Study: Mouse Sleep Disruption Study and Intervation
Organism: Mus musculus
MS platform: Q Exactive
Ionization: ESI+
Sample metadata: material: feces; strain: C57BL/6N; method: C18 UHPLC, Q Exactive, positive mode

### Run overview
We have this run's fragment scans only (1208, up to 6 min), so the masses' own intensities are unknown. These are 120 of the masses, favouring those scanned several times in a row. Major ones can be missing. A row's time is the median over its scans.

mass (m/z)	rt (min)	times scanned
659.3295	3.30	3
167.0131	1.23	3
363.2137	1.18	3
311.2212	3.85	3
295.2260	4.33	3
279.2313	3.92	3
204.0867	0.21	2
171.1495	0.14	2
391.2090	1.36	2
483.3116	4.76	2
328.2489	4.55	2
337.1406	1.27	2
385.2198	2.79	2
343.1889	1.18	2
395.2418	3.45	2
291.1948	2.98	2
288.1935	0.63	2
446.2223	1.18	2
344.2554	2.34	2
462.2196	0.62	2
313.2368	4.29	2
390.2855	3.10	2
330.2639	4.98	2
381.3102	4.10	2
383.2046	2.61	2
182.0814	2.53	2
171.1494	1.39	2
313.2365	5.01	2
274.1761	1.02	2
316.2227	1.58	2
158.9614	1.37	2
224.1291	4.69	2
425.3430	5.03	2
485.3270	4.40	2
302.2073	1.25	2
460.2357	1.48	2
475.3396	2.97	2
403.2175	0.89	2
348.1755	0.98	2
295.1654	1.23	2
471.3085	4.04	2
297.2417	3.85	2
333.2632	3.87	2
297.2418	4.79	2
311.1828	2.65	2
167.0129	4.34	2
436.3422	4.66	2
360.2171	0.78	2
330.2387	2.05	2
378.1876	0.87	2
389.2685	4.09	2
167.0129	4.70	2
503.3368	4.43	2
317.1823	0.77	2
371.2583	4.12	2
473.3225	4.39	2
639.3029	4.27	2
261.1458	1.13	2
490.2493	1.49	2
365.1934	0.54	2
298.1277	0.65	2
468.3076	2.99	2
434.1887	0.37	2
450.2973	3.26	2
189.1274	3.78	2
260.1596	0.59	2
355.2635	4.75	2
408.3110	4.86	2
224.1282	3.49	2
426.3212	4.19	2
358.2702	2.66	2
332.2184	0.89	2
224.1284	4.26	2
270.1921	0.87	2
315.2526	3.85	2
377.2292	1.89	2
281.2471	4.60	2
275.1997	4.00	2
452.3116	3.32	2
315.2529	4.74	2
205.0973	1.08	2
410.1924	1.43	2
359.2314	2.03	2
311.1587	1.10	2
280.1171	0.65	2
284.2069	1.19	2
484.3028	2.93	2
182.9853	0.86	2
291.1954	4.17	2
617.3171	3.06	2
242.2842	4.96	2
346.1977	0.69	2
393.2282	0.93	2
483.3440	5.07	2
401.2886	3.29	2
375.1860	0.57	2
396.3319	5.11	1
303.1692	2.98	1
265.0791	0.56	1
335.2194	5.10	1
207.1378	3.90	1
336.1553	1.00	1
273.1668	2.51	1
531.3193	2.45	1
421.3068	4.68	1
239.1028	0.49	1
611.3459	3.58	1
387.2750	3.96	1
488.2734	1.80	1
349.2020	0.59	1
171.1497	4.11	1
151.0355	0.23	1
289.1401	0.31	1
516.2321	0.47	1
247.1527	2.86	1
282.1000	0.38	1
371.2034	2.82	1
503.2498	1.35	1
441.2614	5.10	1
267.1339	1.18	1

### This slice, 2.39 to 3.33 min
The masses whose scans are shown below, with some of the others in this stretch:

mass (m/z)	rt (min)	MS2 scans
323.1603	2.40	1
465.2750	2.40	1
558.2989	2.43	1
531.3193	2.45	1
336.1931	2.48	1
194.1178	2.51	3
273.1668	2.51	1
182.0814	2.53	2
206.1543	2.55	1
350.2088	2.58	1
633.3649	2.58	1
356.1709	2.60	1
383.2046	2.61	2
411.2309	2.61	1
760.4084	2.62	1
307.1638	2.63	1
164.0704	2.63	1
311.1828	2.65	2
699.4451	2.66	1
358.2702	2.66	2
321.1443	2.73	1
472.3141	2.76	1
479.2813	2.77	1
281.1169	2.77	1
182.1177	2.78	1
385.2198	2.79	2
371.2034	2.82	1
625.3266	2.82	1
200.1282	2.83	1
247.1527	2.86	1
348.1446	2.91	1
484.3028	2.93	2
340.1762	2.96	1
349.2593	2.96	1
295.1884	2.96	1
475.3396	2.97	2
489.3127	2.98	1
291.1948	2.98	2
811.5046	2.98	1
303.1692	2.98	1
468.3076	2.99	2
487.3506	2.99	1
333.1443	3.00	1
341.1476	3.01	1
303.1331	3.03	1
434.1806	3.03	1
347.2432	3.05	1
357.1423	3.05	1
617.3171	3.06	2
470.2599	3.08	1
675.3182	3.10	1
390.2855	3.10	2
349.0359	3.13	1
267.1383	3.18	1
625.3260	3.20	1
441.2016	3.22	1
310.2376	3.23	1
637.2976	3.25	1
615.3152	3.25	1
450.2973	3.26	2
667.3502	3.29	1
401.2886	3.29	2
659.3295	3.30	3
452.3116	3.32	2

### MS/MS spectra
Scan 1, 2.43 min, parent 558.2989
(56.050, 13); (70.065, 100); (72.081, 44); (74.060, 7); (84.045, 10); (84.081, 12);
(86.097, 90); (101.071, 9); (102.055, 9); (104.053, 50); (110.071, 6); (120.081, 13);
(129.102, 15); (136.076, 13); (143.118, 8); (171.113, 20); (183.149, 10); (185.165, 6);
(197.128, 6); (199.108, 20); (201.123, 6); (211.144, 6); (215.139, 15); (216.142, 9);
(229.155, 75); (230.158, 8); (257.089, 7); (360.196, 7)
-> Likely formula C25H43N5O7S ([M+H]+, ion C25H44N5O7S+).
Peak assignments: 56.050 C3H6N+; 70.065 C4H8N+; 72.081 C4H10N+; 74.060 C3H8NO+; 84.045 C4H6NO+; 84.081 C5H10N+; 86.097 C5H12N+; 101.071 C4H9N2O+; 102.055 C4H8NO2+; 104.053 C4H10NS+; 110.071 C5H8N3+; 120.081 C8H10N+; 129.102 C6H13N2O+; 136.076 C8H10NO+; 143.118 C7H15N2O+; 171.113 C8H15N2O2+; 183.149 C10H19N2O+; 185.165 C10H21N2O+; 197.128 C10H17N2O2+; 199.108 C9H15N2O3+; 201.123 C9H17N2O3+; 211.144 C11H19N2O2+; 215.139 C10H19N2O3+; 216.142 C11H22NOS+; 229.155 C11H21N2O3+; 257.089 C9H13N4O5+
Possible structures for C25H43N5O7S [M+H]+ (probability): CCC(C)C(NC(=O)C1CCCN1C(=O)C(CCSC)NC(=O)C1CCCN1C(=O)C(N)C(C)O)C(=O)O (in silico) 18%; other 82%

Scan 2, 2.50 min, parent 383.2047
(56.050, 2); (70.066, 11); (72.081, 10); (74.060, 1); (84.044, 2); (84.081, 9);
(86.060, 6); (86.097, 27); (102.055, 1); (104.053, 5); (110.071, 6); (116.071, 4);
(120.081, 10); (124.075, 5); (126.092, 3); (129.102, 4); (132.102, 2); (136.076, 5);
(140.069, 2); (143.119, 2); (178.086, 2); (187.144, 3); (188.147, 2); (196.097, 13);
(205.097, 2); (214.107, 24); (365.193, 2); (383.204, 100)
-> Low-mass fragments fit 143.119 C7H15N2O+, 126.092 C7H12NO+, 120.081 C8H10N+, 116.071 C5H10NO2+, 110.071 C5H8N3+, 102.055 C4H8NO2+, 86.097 C5H12N+, 86.060 C4H8NO+, 84.081 C5H10N+, 84.044 C4H6NO+, 74.060 C3H8NO+, 72.081 C4H10N+, 70.066 C4H8N+, 56.050 C3H6N+. Possible markers: 120.081 (phenylalanine immonium), 110.071 (histidine immonium), 86.097 (leucine or isoleucine immonium). Formula candidates: C16H27N6O5+, score 0.21.

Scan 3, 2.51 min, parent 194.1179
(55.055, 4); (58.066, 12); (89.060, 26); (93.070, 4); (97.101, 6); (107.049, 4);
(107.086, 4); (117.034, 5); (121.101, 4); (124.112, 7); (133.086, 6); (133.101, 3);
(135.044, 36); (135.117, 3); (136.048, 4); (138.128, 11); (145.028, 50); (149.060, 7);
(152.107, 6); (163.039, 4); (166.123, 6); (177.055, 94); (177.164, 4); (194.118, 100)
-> Ion formula probably C11H16NO2+.

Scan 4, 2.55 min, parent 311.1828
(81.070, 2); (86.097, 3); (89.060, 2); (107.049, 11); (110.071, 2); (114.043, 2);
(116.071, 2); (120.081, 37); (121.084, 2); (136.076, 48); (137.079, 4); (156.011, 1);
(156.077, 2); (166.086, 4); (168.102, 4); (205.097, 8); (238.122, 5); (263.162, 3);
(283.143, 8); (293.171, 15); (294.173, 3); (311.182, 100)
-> Neutral losses: H2O to 293.171. Low-mass fragments fit 136.076 C8H10NO+, 120.081 C8H10N+, 107.049 C7H7O+, 86.097 C5H12N+. Possible markers: 136.076 (tyrosine immonium), 120.081 (phenylalanine immonium).

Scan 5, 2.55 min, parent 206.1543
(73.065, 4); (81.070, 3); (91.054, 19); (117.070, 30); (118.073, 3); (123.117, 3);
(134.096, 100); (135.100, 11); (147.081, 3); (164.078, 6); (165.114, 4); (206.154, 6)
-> Ion formula C13H20NO+; adduct and structure open.
Peak assignments: 91.054 C7H7+; 117.070 C9H9+ (loss of C4H11NO); 134.096 C9H12N+ (loss of C4H8O); 206.154 C13H20NO+ (precursor)

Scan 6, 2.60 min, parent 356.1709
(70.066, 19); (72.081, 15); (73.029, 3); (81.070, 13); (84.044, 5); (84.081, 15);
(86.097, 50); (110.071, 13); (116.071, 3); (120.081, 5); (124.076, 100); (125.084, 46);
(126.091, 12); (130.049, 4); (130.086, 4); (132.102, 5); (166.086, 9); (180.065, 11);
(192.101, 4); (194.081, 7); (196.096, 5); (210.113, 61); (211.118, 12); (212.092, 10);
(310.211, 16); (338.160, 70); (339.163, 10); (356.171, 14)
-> Ion formula C17H26NO7+; adduct and structure open.
Peak assignments: 70.066 C4H8N+; 72.081 C4H10N+; 81.070 C6H9+; 84.044 C4H6NO+; 84.081 C5H10N+; 86.097 C5H12N+; 120.081 C8H10N+; 124.076 C7H10NO+; 126.091 C7H12NO+; 130.049 C5H8NO3+; 130.086 C6H12NO2+; 132.102 C6H14NO2+; 166.086 C9H12NO2+; 180.065 C9H10NO3+; 192.101 C11H14NO2+; 194.081 C10H12NO3+; 196.096 C10H14NO3+; 210.113 C11H16NO3+; 212.092 C10H14NO4+; 338.160 C17H24NO6+ (loss of H2O); 356.171 C17H26NO7+ (precursor)

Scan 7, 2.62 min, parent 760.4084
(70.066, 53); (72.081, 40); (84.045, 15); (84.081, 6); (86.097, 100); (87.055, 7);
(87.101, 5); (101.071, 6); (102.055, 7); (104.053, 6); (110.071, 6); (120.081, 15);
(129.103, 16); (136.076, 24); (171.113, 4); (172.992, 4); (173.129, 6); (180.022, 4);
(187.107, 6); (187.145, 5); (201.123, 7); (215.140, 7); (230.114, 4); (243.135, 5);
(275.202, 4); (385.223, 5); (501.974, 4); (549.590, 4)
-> Low-mass fragments fit 136.076 C8H10NO+, 129.103 C6H13N2O+, 120.081 C8H10N+, 110.071 C5H8N3+, 102.055 C4H8NO2+, 101.071 C4H9N2O+, 87.055 C3H7N2O+, 86.097 C5H12N+, 84.081 C5H10N+, 84.045 C4H6NO+, 72.081 C4H10N+, 70.066 C4H8N+. Possible markers: 136.076 (tyrosine immonium), 86.097 (leucine or isoleucine immonium), 84.045 (glutamate or glutamine fragment).

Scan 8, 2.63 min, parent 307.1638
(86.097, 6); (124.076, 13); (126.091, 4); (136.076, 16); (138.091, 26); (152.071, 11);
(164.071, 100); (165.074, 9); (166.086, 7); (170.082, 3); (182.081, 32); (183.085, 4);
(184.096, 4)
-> Ion formula C16H23N2O4+; adduct and structure open.
Peak assignments: 86.097 C5H12N+; 124.076 C7H10NO+; 126.091 C7H12NO+; 136.076 C8H10NO+; 138.091 C8H12NO+; 152.071 C8H10NO2+; 164.071 C9H10NO2+; 166.086 C9H12NO2+; 182.081 C9H12NO3+

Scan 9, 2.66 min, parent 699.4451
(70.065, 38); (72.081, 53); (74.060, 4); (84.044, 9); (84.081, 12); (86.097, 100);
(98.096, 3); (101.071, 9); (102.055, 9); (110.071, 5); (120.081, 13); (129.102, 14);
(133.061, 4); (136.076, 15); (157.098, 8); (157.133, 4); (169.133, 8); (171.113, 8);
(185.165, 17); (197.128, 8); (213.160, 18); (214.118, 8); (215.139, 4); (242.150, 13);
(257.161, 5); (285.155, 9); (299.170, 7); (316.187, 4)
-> Low-mass fragments fit 157.098 C7H13N2O2+, 136.076 C8H10NO+, 129.102 C6H13N2O+, 120.081 C8H10N+, 102.055 C4H8NO2+, 101.071 C4H9N2O+, 86.097 C5H12N+, 84.081 C5H10N+, 84.044 C4H6NO+, 72.081 C4H10N+, 70.065 C4H8N+. Possible markers: 86.097 (leucine or isoleucine immonium), 70.065 (proline immonium).

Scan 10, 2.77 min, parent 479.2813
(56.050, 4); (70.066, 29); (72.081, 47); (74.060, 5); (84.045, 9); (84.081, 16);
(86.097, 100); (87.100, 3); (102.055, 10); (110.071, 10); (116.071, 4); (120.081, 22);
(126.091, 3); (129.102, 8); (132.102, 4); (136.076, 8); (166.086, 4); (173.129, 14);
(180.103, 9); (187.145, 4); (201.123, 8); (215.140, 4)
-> Low-mass fragments fit 136.076 C8H10NO+, 129.102 C6H13N2O+, 120.081 C8H10N+, 110.071 C5H8N3+, 102.055 C4H8NO2+, 86.097 C5H12N+, 84.081 C5H10N+, 84.045 C4H6NO+, 72.081 C4H10N+, 70.066 C4H8N+. Possible markers: 120.081 (phenylalanine immonium), 86.097 (leucine or isoleucine immonium), 84.081 (lysine or pipecolate immonium).

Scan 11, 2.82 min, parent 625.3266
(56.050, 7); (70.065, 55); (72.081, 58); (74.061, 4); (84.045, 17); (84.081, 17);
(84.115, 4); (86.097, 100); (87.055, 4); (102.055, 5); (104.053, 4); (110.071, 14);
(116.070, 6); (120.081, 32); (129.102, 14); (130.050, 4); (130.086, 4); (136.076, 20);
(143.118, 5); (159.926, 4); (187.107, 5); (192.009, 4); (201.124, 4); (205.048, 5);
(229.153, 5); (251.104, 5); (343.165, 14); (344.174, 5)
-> Low-mass fragments fit 120.081 C8H10N+, 116.070 C5H10NO2+, 102.055 C4H8NO2+, 86.097 C5H12N+, 84.081 C5H10N+, 84.045 C4H6NO+, 72.081 C4H10N+, 70.065 C4H8N+, 56.050 C3H6N+. Possible markers: 120.081 (phenylalanine immonium), 86.097 (leucine or isoleucine immonium), 84.081 (lysine or pipecolate immonium).

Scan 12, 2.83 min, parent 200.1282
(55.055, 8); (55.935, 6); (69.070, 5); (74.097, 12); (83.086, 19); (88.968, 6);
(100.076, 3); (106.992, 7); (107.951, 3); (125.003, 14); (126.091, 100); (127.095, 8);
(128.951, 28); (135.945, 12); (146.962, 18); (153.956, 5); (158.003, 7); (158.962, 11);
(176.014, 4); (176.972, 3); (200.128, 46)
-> Likely formula C10H17NO3 ([M+H]+, ion C10H18NO3+).
Peak assignments: 55.055 C4H7+; 69.070 C5H9+; 74.097 C4H12N+; 83.086 C6H11+; 126.091 C7H12NO+ (loss of C3H6O2); 200.128 C10H18NO3+ (precursor)

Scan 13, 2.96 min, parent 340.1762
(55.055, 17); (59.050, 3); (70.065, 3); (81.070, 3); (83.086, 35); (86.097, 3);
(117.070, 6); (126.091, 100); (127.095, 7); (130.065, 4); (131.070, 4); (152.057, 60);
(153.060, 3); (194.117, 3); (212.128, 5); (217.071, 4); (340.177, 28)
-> Low-mass fragments fit 126.091 C7H12NO+, 117.070 C9H9+, 83.086 C6H11+, 55.055 C4H7+.

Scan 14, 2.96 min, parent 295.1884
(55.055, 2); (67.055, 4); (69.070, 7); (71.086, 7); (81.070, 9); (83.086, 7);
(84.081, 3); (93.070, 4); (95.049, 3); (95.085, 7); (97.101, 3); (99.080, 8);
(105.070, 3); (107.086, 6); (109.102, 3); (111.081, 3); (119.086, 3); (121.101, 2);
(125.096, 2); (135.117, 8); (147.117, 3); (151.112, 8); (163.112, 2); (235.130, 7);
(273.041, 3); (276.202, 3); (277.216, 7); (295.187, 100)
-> Low-mass fragments fit 147.117 C11H15+, 135.117 C10H15+, 125.096 C8H13O+, 121.101 C9H13+, 111.081 C7H11O+, 109.102 C8H13+, 105.070 C8H9+, 97.101 C7H13+, 95.085 C7H11+, 93.070 C7H9+, 84.081 C5H10N+, 83.086 C6H11+, 81.070 C6H9+, 71.086 C5H11+, 69.070 C5H9+, 67.055 C5H7+, 55.055 C4H7+. Possible markers: 84.081 (lysine or pipecolate immonium).

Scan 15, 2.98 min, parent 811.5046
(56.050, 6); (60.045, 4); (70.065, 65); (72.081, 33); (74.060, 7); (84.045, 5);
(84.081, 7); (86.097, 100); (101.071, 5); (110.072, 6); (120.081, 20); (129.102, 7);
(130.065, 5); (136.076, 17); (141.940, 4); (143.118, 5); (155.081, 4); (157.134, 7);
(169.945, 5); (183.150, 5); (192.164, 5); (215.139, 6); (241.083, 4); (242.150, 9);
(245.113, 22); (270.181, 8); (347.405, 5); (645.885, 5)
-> Low-mass fragments fit 136.076 C8H10NO+, 130.065 C9H8N+, 120.081 C8H10N+, 86.097 C5H12N+, 84.081 C5H10N+, 84.045 C4H6NO+, 74.060 C3H8NO+, 72.081 C4H10N+, 70.065 C4H8N+, 56.050 C3H6N+. Possible markers: 136.076 (tyrosine immonium), 120.081 (phenylalanine immonium), 86.097 (leucine or isoleucine immonium).

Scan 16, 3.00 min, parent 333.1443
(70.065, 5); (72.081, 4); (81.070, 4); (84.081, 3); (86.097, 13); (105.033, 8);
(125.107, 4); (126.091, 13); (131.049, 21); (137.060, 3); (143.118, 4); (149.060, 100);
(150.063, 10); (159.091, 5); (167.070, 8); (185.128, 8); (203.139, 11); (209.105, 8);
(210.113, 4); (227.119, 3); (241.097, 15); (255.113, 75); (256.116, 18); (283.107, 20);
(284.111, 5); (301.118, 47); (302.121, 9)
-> Likely formula C17H20N2O5 ([M+H]+, ion C17H21N2O5+). A better scan would help confirm this.
Peak assignments: 70.065 C4H8N+; 86.097 C5H12N+; 105.033 C7H5O+; 125.107 C7H13N2+; 126.091 C7H12NO+; 131.049 C9H7O+; 143.118 C7H15N2O+; 149.060 C9H9O2+; 159.091 C10H11N2+; 167.070 C9H11O3+; 185.128 C9H17N2O2+; 241.097 C14H13N2O2+ (loss of C3H8O3); 255.113 C15H15N2O2+ (loss of C2H6O3); 283.107 C16H15N2O3+; 301.118 C16H17N2O4+ (loss of CH4O)

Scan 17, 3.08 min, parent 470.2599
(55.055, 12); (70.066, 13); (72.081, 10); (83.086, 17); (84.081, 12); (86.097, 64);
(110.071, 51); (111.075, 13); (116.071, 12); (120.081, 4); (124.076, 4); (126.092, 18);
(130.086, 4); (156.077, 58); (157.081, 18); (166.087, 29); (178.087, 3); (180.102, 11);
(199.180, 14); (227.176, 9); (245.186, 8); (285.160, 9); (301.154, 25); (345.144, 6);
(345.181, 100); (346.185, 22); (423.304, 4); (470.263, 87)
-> Ion formula probably C20H40NO11+. This spectrum alone may not be enough to confirm it.

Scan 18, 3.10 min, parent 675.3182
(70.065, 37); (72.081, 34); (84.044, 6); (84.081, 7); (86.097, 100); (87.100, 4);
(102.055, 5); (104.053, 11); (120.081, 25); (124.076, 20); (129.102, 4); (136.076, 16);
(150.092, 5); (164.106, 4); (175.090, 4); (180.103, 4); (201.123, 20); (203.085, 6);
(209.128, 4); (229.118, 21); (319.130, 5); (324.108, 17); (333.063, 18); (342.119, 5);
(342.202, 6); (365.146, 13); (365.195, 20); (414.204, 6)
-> Low-mass fragments fit 136.076 C8H10NO+, 124.076 C7H10NO+, 120.081 C8H10N+, 102.055 C4H8NO2+, 86.097 C5H12N+, 84.081 C5H10N+, 84.044 C4H6NO+, 72.081 C4H10N+, 70.065 C4H8N+. Possible markers: 136.076 (tyrosine immonium), 120.081 (phenylalanine immonium), 86.097 (leucine or isoleucine immonium).

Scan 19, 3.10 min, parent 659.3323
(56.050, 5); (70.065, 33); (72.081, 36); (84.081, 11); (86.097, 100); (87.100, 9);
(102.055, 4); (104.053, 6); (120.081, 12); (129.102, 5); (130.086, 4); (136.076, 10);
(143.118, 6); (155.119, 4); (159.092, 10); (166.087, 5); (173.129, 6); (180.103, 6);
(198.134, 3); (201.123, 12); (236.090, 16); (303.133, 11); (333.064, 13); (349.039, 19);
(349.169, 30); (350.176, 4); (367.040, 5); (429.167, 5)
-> Low-mass fragments fit 173.129 C8H17N2O2+, 159.092 C10H11N2+, 143.118 C7H15N2O+, 136.076 C8H10NO+, 129.102 C6H13N2O+, 120.081 C8H10N+, 86.097 C5H12N+, 84.081 C5H10N+, 72.081 C4H10N+, 70.065 C4H8N+, 56.050 C3H6N+. Possible markers: 86.097 (leucine or isoleucine immonium), 70.065 (proline immonium).

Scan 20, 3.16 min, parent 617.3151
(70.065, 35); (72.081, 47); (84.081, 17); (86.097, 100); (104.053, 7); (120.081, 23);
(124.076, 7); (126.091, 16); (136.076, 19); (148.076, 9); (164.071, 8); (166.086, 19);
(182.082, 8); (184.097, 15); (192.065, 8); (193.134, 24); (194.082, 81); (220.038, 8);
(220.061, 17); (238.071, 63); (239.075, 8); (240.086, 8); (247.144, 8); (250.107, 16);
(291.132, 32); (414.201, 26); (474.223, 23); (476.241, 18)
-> Ion formula probably C26H45N6O11+. This spectrum alone may not be enough to confirm it.
Peak assignments: 70.065 C4H8N+; 72.081 C4H10N+; 84.081 C5H10N+; 86.097 C5H12N+; 120.081 C8H10N+; 124.076 C7H10NO+; 126.091 C7H12NO+; 136.076 C8H10NO+; 148.076 C9H10NO+; 164.071 C9H10NO2+; 166.086 C9H12NO2+; 182.082 C9H12NO3+; 184.097 C9H14NO3+; 192.065 C10H10NO3+; 193.134 C11H17N2O+; 194.082 C10H12NO3+; 220.061 C11H10NO4+; 238.071 C11H12NO5+; 240.086 C11H14NO5+; 247.144 C14H19N2O2+; 250.107 C13H16NO4+; 414.201 C19H30N2O8+•; 474.223 C24H32N3O7+; 476.241 C24H34N3O7+

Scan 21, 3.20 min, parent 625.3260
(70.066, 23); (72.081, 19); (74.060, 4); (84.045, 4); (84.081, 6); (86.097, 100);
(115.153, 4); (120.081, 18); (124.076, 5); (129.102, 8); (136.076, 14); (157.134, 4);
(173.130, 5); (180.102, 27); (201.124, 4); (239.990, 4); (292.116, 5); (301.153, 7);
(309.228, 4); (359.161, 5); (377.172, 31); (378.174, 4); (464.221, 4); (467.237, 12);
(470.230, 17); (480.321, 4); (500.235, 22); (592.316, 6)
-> Likely formula C33H44N4O8 ([M+H]+, ion C33H45N4O8+).
Peak assignments: 70.066 C4H8N+; 72.081 C4H10N+; 84.045 C4H6NO+; 84.081 C5H10N+; 86.097 C5H12N+; 120.081 C8H10N+; 124.076 C7H10NO+; 129.102 C6H13N2O+; 136.076 C8H10NO+; 157.134 C8H17N2O+; 180.102 C10H14NO2+; 201.124 C9H17N2O3+; 359.161 C19H23N2O5+; 377.172 C19H25N2O6+; 467.237 C23H35N2O8+; 470.230 C25H32N3O6+

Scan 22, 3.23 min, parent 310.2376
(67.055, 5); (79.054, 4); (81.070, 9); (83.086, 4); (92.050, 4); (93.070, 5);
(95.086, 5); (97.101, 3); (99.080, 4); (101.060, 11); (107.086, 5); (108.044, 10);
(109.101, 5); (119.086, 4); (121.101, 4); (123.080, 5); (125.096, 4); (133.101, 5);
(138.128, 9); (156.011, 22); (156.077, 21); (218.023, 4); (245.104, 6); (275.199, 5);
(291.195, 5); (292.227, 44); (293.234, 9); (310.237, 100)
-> Ion formula probably C18H32NO3+.
Peak assignments: 67.055 C5H7+; 79.054 C6H7+; 81.070 C6H9+; 83.086 C6H11+; 92.050 C6H6N+; 93.070 C7H9+; 95.086 C7H11+; 97.101 C7H13+; 99.080 C6H11O+; 101.060 C5H9O2+; 107.086 C8H11+; 108.044 C6H6NO+; 109.101 C8H13+; 119.086 C9H11+; 121.101 C9H13+; 123.080 C8H11O+; 125.096 C8H13O+; 133.101 C10H13+; 138.128 C9H16N+; 292.227 C18H30NO2+ (loss of H2O); 293.234 C18H31NO2+•; 310.237 C18H32NO3+ (precursor)
Possible structures for C18H28O3 [M+NH4]+ (probability): FA 18:4+1O, CCC=CCC1C(=O)C=CC1CCCCCCCC(=O)O 6%; other 94%

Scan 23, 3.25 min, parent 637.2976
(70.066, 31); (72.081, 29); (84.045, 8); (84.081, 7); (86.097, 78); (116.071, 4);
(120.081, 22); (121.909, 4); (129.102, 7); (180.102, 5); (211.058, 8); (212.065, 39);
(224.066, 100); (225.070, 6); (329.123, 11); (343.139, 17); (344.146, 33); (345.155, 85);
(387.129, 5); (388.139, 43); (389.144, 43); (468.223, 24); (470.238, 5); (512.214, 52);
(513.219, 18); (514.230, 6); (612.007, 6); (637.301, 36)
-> Low-mass fragments fit 120.081 C8H10N+, 86.097 C5H12N+, 84.081 C5H10N+, 84.045 C4H6NO+, 72.081 C4H10N+, 70.066 C4H8N+. Possible markers: 120.081 (phenylalanine immonium), 86.097 (leucine or isoleucine immonium), 70.066 (proline immonium).

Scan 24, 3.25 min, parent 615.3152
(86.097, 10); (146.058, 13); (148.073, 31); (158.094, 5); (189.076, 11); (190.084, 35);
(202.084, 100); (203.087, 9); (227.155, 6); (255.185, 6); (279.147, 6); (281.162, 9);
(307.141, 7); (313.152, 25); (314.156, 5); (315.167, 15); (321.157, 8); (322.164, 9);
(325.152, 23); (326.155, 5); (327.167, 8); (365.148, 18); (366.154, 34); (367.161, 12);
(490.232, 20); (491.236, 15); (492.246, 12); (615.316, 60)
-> Tentatively Urobilinogen, CCC1=C(C)C(Cc2[nH]c(Cc3[nH]c(CC4NC(=O)C(C)=C4CC)c(C)c3CCC(=O)O)c(CCC(=O)O)c2C)NC1=O (C33H44N4O6, [M+Na]+). Class: Tetrapyrroles and derivatives.
Peak assignments: 86.097 C5H12N+; 146.058 C7H9NNaO+; 148.073 C7H11NNaO+; 158.094 C9H13NNa+; 189.076 C8H13O5+; 190.084 C9H13NNaO2+; 202.084 C10H13NNaO2+; 227.155 C15H19N2+; 255.185 C17H23N2+; 279.147 C16H20N2NaO+; 492.246 C26H35N3NaO5+; 615.316 C33H44N4NaO6+ (precursor)
Possible structures for C33H44N4O6 [M+Na]+ (probability): Urobilinogen, CCC1=C(C)C(Cc2[nH]c(Cc3[nH]c(CC4NC(=O)C(C)=C4CC)c(C)c3CCC(=O)O)c(CCC(=O)O)c2C)NC1=O 64%; CCC1=C(C)C(Cc2[nH]c(Cc3[nH]c(CC4NC(=O)C(CC)=C4C)c(C)c3CCC(=O)O)c(CCC(=O)O)c2C)NC1=O 4%; other 32%

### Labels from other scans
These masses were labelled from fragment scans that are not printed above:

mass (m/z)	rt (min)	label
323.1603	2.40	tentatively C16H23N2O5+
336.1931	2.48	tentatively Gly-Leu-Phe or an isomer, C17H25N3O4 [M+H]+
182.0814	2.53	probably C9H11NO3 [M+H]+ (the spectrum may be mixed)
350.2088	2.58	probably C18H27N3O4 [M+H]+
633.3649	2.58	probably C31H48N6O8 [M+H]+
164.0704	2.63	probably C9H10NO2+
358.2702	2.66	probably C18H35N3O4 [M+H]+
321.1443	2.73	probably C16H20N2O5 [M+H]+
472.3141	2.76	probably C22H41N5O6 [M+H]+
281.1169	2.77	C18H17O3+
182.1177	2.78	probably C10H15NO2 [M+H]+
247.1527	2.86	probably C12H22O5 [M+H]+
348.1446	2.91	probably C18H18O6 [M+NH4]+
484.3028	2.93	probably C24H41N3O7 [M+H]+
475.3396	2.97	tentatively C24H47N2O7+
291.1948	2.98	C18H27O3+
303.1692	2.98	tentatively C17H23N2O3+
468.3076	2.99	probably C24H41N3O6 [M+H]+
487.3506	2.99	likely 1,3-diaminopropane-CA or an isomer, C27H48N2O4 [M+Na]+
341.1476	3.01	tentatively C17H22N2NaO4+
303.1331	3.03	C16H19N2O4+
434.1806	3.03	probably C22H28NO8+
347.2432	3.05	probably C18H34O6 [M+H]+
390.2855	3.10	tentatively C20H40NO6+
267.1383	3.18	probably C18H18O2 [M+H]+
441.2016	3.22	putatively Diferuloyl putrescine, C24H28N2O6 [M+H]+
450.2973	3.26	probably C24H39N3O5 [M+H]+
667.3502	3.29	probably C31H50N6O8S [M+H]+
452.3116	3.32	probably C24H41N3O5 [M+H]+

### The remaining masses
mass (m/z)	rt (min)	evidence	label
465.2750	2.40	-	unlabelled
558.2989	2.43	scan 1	probably C25H43N5O7S [M+H]+
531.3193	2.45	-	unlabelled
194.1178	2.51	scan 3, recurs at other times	tentatively C11H16NO2+ (perhaps background, or a peak's tail)
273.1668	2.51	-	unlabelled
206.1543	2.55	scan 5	C13H20NO+
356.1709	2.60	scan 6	C17H26NO7+
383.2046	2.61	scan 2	unlabelled
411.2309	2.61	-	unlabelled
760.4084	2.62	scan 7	unlabelled
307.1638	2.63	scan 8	C16H23N2O4+
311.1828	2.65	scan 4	unlabelled
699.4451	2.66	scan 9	unlabelled
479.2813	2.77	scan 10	unlabelled
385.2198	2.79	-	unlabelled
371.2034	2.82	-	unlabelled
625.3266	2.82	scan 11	unlabelled
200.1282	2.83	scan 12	probably C10H17NO3 [M+H]+
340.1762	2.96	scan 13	unlabelled
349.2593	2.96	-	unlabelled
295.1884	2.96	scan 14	unlabelled
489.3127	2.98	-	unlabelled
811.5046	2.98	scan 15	unlabelled
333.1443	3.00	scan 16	probably C17H20N2O5 [M+H]+
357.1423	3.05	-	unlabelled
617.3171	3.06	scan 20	tentatively C26H45N6O11+
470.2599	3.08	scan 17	tentatively C20H40NO11+
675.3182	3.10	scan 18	unlabelled
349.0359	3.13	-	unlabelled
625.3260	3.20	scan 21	probably C33H44N4O8 [M+H]+
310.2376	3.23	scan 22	tentatively C18H32NO3+
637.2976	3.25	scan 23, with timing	probably [M+2Na-H]+ of the molecule that gives 615.3152 (tentatively Urobilinogen)
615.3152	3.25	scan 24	tentatively Urobilinogen, C33H44N4O6 [M+Na]+
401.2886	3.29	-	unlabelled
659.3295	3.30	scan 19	unlabelled

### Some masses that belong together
- At 3.25 min, 2 masses probably come from one molecule, tentatively Urobilinogen (C33H44N4O6): 615.3152 [M+Na]+ and 637.2976 [M+2Na-H]+.